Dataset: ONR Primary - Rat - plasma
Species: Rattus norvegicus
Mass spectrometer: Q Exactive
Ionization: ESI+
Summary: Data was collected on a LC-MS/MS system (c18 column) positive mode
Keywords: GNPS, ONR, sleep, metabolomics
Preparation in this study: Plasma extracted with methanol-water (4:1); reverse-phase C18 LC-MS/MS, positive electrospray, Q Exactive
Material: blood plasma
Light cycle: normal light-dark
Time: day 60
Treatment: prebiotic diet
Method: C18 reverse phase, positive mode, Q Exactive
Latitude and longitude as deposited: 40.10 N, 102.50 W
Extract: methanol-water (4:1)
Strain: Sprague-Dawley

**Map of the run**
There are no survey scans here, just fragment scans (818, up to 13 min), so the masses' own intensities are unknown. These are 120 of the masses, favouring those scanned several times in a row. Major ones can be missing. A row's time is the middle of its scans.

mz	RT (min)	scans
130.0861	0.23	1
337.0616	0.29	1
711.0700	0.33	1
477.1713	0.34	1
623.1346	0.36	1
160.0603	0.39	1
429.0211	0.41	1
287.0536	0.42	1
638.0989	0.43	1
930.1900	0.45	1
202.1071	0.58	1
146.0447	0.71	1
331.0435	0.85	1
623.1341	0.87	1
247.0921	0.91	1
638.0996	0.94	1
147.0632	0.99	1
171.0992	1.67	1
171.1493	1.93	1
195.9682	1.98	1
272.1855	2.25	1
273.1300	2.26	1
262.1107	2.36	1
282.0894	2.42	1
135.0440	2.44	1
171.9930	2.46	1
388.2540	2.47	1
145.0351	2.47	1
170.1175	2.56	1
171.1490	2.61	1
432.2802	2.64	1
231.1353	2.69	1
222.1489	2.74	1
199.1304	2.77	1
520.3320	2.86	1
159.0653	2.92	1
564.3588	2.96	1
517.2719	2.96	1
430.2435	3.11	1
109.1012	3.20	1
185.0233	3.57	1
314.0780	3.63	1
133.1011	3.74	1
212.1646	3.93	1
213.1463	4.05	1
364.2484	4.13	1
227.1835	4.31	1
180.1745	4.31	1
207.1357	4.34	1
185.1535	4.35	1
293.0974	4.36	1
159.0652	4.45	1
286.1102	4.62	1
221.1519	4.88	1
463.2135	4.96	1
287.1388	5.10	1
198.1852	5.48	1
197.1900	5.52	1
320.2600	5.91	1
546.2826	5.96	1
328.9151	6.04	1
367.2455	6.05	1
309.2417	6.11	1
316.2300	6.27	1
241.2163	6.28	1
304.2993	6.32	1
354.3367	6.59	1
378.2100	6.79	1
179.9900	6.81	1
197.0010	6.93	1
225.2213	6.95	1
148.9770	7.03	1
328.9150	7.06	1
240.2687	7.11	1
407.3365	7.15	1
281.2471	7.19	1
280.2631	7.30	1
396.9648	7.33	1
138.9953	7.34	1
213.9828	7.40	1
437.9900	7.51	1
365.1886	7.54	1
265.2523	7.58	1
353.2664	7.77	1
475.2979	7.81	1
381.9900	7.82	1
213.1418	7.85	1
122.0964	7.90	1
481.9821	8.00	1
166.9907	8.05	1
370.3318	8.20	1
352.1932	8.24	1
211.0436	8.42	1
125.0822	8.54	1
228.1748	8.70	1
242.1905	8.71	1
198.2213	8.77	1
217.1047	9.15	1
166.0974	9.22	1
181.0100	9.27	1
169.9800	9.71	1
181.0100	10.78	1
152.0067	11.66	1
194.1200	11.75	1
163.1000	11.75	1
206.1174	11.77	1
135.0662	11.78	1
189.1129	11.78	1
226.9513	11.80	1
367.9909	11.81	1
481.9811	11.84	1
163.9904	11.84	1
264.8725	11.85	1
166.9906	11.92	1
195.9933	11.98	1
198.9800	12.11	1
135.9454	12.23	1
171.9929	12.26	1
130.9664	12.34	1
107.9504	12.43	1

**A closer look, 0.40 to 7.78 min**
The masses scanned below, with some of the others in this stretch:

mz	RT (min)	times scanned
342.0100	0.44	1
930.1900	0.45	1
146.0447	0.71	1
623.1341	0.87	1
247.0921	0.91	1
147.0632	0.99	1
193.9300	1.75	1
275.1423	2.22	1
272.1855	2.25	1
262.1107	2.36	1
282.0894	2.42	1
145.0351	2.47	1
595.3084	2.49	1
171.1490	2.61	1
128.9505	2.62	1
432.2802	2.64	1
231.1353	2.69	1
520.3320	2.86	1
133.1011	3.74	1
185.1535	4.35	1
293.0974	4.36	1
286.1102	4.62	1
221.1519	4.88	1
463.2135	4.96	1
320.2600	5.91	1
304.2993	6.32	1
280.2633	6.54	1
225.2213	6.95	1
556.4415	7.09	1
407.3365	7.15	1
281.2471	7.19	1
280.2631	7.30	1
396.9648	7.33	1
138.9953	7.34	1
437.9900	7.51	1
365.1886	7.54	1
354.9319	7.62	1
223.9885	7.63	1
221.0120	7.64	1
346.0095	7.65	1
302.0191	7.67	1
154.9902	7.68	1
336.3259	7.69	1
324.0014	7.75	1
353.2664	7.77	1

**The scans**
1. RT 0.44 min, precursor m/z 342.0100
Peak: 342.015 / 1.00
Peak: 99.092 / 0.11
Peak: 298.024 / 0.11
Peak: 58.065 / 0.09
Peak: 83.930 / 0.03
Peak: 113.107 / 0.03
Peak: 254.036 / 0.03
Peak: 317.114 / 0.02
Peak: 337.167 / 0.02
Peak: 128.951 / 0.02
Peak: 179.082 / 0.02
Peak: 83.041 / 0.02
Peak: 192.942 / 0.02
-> Fragments with one fitting formula: 113.107 C6H13N2+, 99.092 C5H11N2+, 58.065 C3H8N+. No confident formula. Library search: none.

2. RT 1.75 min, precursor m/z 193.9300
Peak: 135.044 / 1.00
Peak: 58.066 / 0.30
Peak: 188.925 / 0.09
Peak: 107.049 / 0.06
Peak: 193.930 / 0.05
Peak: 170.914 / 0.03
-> No confident formula. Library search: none.

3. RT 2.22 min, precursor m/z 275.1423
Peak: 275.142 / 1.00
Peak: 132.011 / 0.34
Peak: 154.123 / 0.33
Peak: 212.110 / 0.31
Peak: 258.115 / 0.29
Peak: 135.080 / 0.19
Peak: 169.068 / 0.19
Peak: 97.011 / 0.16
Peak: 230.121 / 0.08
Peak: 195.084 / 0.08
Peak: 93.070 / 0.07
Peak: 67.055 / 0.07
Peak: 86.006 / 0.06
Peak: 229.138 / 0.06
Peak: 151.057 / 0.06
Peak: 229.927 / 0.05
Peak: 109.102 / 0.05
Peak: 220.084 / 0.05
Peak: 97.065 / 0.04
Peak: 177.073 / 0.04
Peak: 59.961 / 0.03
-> Ion C12H23N2O3S+, likely [M+H]+ of C12H22N2O3S; structure open. Estimated probability 0.81. Class: Carboxylic acids and derivatives.
Peaks: 67.055 C5H7+; 86.006 C3H4NS+; 93.070 C7H9+; 97.011 C5H5S+; 97.065 C6H9O+; 109.102 C8H13+; 132.011 C4H6NO2S+; 135.080 C9H11O+; 151.057 C9H11S+; 154.123 C9H16NO+; 169.068 C9H13OS+; 177.073 C11H13S+; 195.084 C11H15OS+; 212.110 C11H18NOS+ (CH5NO2 lost); 230.121 C11H20NO2S+ (CH3NO lost); 258.115 C12H20NO3S+ (NH3 lost); 275.142 precursor
Chance of each structure for C12H22N2O3S [M+H]+: NC(=O)CCCCCCCC1NC(C(=O)O)CS1 (in silico) (0.13); not listed (0.87)

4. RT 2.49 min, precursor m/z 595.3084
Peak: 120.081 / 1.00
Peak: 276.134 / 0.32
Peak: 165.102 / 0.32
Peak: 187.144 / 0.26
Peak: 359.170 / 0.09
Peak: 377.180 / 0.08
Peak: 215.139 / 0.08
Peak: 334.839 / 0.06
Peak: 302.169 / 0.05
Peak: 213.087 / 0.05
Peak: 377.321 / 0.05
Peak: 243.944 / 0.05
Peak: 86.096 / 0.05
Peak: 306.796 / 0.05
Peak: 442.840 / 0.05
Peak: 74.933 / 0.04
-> Best ion formula, uncertain: C27H43N6O9+. Estimated probability 0.63.
Peaks: 86.096 C5H12N+; 120.081 C8H10N+; 165.102 C9H13N2O+; 187.144 C9H19N2O2+; 215.139 C10H19N2O3+; 276.134 C14H18N3O3+; 359.170 C17H27O8+; 377.180 C17H29O9+

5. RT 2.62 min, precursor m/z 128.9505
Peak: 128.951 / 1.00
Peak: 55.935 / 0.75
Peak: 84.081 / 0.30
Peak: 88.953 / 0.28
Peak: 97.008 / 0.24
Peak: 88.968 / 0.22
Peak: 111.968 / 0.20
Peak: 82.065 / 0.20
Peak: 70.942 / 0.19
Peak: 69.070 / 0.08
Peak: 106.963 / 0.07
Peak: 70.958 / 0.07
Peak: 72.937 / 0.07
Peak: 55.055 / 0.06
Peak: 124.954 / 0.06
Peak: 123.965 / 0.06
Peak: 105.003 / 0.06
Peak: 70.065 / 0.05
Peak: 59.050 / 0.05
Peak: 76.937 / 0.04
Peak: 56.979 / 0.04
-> Likely iron adduct ion: FeC2H3NO2+. Estimated probability 0.97.

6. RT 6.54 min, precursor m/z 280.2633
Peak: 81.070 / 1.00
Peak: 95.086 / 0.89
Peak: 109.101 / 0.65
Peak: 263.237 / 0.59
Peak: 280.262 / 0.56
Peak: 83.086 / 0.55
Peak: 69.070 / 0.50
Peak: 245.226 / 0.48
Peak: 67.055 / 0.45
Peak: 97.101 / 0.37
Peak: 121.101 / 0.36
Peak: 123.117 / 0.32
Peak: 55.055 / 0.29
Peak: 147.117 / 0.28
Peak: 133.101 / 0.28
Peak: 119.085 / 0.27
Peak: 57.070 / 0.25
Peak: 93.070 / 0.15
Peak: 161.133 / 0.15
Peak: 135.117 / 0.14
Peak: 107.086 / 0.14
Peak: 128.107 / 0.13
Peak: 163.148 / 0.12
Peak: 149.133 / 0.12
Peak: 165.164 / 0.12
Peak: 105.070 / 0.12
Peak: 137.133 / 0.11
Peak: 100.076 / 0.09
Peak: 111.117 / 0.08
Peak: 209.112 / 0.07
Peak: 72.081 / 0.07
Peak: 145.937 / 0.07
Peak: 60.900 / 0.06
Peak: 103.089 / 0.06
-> The ion is C18H34NO+. Estimated probability 1.00. Class: Fatty Acyls.
Peaks: 55.055 C4H7+; 57.070 C4H9+; 67.055 C5H7+; 69.070 C5H9+; 72.081 C4H10N+; 81.070 C6H9+; 83.086 C6H11+; 93.070 C7H9+; 95.086 C7H11+; 97.101 C7H13+; 100.076 C5H10NO+; 105.070 C8H9+; 107.086 C8H11+; 109.101 C8H13+; 111.117 C8H15+; 119.085 C9H11+; 121.101 C9H13+; 123.117 C9H15+; 128.107 C7H14NO+; 133.101 C10H13+; 135.117 C10H15+; 137.133 C10H17+; 147.117 C11H15+; 149.133 C11H17+; 163.148 C12H19+; 165.164 C12H21+; 245.226 C18H29+ (H2O + NH3 lost); 263.237 C18H31O+ (NH3 lost); 280.262 precursor

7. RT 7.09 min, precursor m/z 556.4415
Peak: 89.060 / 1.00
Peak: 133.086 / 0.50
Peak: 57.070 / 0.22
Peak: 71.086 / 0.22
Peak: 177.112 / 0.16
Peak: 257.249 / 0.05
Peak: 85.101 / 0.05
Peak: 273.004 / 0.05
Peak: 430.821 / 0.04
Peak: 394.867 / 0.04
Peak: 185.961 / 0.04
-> [M+NH4]+ of C28H58O9; probably Octaethylene glycol monododecyl ether, CCCCCCCCCCCCOCCOCCOCCOCCOCCOCCOCCOCCO or a near isomer. Estimated probability 0.73. Class: Organooxygen compounds.
Peaks: 57.070 C4H9+; 71.086 C5H11+; 85.101 C6H13+; 89.060 C4H9O2+; 133.086 C6H13O3+; 177.112 C8H17O4+

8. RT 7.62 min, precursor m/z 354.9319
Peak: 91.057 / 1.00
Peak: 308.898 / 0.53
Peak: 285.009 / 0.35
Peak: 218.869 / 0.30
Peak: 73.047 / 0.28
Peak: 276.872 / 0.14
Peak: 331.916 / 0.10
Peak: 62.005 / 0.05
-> Likely inorganic or metal-containing ion. Estimated probability 0.80.

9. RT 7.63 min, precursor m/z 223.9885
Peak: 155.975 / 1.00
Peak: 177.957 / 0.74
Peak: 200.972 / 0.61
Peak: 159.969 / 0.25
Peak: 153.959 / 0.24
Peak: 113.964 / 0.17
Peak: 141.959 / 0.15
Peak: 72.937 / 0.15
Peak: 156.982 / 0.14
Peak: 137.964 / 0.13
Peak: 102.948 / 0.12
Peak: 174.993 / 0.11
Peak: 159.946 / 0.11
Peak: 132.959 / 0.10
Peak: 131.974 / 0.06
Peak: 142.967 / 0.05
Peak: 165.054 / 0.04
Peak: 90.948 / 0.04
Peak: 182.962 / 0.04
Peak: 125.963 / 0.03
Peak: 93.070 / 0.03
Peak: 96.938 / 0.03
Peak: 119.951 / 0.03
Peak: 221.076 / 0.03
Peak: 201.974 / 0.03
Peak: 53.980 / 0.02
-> Likely inorganic or metal-containing ion. Estimated probability 0.80.

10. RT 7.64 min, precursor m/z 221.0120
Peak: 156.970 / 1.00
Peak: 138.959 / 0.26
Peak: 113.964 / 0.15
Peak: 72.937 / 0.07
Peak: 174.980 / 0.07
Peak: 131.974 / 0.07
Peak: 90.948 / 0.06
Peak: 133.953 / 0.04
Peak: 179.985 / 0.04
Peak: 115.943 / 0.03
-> Likely inorganic or metal-containing ion. Estimated probability 0.80.

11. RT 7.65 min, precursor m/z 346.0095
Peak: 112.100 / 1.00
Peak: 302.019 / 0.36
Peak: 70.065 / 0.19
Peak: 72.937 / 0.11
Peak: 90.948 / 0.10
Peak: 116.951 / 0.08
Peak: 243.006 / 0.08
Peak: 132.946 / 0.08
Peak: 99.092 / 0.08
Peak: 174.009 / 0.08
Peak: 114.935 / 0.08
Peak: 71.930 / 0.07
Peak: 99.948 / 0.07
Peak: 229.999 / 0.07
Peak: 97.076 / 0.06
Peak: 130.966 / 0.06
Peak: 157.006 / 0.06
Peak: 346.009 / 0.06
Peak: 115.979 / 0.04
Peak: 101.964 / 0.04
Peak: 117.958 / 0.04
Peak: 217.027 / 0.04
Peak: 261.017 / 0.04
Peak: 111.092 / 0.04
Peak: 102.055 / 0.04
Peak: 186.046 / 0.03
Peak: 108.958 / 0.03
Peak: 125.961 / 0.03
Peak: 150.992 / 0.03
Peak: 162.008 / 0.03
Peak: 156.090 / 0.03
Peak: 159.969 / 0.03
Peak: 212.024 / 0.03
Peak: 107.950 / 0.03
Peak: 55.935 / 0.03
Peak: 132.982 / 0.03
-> Likely iron adduct ion: FeC10H14N2O8+. Estimated probability 0.67.

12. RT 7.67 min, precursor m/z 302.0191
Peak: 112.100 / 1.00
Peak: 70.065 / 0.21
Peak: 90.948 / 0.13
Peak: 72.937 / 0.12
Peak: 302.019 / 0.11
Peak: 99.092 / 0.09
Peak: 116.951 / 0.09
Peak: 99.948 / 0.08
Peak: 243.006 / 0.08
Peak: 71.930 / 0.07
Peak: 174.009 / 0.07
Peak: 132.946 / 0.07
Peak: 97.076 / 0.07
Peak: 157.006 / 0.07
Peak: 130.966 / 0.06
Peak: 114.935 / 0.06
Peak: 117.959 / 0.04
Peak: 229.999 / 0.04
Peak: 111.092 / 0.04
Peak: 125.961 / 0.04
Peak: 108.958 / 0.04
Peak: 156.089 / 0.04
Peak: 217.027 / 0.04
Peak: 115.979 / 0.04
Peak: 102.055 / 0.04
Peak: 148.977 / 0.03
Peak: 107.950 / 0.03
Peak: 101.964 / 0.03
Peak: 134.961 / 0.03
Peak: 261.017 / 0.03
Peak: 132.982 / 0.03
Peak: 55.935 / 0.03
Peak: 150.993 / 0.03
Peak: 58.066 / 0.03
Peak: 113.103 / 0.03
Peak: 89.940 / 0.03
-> Likely inorganic or metal-containing ion. This scan alone may not settle the call. Estimated probability 0.78.

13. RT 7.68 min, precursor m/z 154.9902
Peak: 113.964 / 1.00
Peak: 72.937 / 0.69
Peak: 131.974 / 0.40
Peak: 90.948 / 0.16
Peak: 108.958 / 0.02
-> Likely inorganic or metal-containing ion. Estimated probability 0.80.

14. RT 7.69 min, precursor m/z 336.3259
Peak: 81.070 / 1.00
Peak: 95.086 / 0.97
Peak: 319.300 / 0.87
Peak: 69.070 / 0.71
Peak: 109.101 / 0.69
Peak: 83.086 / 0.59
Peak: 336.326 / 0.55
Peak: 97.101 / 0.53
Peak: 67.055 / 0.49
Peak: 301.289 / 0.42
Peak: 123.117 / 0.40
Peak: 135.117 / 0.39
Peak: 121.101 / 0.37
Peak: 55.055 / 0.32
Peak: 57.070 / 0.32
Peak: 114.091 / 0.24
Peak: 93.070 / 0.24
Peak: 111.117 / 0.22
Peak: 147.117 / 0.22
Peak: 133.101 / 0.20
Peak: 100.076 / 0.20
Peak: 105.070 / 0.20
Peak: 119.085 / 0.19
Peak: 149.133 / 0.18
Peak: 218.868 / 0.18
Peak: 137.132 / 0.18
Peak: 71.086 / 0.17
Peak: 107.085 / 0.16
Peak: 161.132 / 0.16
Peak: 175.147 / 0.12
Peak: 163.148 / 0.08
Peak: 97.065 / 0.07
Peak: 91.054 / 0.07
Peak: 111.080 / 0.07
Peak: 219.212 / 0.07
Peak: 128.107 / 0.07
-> Tentatively the lipid FA 22:2 amide (C22H41NO, [M+H]+). Estimated probability 0.92.
Peaks: 55.055 C4H7+; 57.070 C4H9+; 67.055 C5H7+; 69.070 C5H9+; 71.086 C5H11+; 81.070 C6H9+; 83.086 C6H11+; 91.054 C7H7+; 93.070 C7H9+; 95.086 C7H11+; 97.065 C6H9O+; 97.101 C7H13+; 100.076 C5H10NO+; 105.070 C8H9+; 107.085 C8H11+; 109.101 C8H13+; 111.080 C7H11O+; 111.117 C8H15+; 114.091 C6H12NO+; 119.085 C9H11+; 121.101 C9H13+; 123.117 C9H15+; 128.107 C7H14NO+; 133.101 C10H13+; 135.117 C10H15+; 137.132 C10H17+; 147.117 C11H15+; 149.133 C11H17+; 161.132 C12H17+; 163.148 C12H19+; 175.147 C13H19+; 219.212 C16H27+; 301.289 C22H37+ (H2O + NH3 lost); 319.300 C22H39O+ (NH3 lost); 336.326 precursor

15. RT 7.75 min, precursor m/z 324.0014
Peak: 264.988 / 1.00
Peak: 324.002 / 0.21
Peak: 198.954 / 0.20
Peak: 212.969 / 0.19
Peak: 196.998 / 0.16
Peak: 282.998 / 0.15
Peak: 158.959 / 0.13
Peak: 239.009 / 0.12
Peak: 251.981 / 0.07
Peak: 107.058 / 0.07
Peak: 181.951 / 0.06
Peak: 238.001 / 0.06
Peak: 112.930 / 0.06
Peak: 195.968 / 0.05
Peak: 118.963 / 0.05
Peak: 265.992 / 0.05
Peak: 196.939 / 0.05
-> Tentative formulas, best first: C9H10NO10S+, score 0.39; C12H7ClN3O6+, score 0.09. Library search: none.

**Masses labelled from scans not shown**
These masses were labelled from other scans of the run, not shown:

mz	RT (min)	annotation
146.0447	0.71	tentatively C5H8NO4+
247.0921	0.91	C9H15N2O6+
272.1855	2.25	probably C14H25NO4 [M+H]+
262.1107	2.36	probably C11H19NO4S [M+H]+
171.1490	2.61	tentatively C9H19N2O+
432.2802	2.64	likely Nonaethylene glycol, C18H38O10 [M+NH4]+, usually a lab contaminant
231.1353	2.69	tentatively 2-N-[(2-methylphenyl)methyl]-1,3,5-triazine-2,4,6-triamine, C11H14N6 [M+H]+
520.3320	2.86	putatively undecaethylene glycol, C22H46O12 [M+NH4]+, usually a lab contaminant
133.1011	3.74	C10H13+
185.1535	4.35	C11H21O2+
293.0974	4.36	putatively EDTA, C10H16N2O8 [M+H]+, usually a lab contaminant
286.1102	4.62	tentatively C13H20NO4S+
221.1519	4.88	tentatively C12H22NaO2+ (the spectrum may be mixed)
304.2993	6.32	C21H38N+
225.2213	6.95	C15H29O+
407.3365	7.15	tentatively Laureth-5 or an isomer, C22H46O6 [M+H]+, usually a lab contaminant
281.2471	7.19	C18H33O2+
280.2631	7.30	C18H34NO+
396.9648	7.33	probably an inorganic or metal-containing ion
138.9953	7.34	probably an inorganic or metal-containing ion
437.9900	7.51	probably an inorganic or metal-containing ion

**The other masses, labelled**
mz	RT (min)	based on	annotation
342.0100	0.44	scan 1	unlabelled
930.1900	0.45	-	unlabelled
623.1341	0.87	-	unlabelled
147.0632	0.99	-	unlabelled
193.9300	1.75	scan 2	unlabelled
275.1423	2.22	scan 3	probably C12H22N2O3S [M+H]+
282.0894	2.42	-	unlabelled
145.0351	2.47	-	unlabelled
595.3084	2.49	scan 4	tentatively C27H43N6O9+
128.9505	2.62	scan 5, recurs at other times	probably an iron adduct ion (perhaps background, or a peak's tail)
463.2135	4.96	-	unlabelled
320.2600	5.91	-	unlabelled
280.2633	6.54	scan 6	C18H34NO+
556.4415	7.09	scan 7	likely Octaethylene glycol monododecyl ether or an isomer, C28H58O9 [M+NH4]+, usually a lab contaminant
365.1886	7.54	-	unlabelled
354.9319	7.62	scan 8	probably an inorganic or metal-containing ion
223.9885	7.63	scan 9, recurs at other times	probably an inorganic or metal-containing ion (perhaps background, or a peak's tail)
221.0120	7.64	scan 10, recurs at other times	probably an inorganic or metal-containing ion (perhaps background, or a peak's tail)
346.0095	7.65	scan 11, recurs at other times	probably an iron adduct ion (perhaps background, or a peak's tail)
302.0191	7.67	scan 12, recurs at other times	probably an inorganic or metal-containing ion (perhaps background, or a peak's tail)
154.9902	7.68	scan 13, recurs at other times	probably an inorganic or metal-containing ion (perhaps background, or a peak's tail)
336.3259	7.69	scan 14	tentatively FA 22:2 amide, C22H41NO [M+H]+, usually a lab contaminant
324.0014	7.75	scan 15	unlabelled
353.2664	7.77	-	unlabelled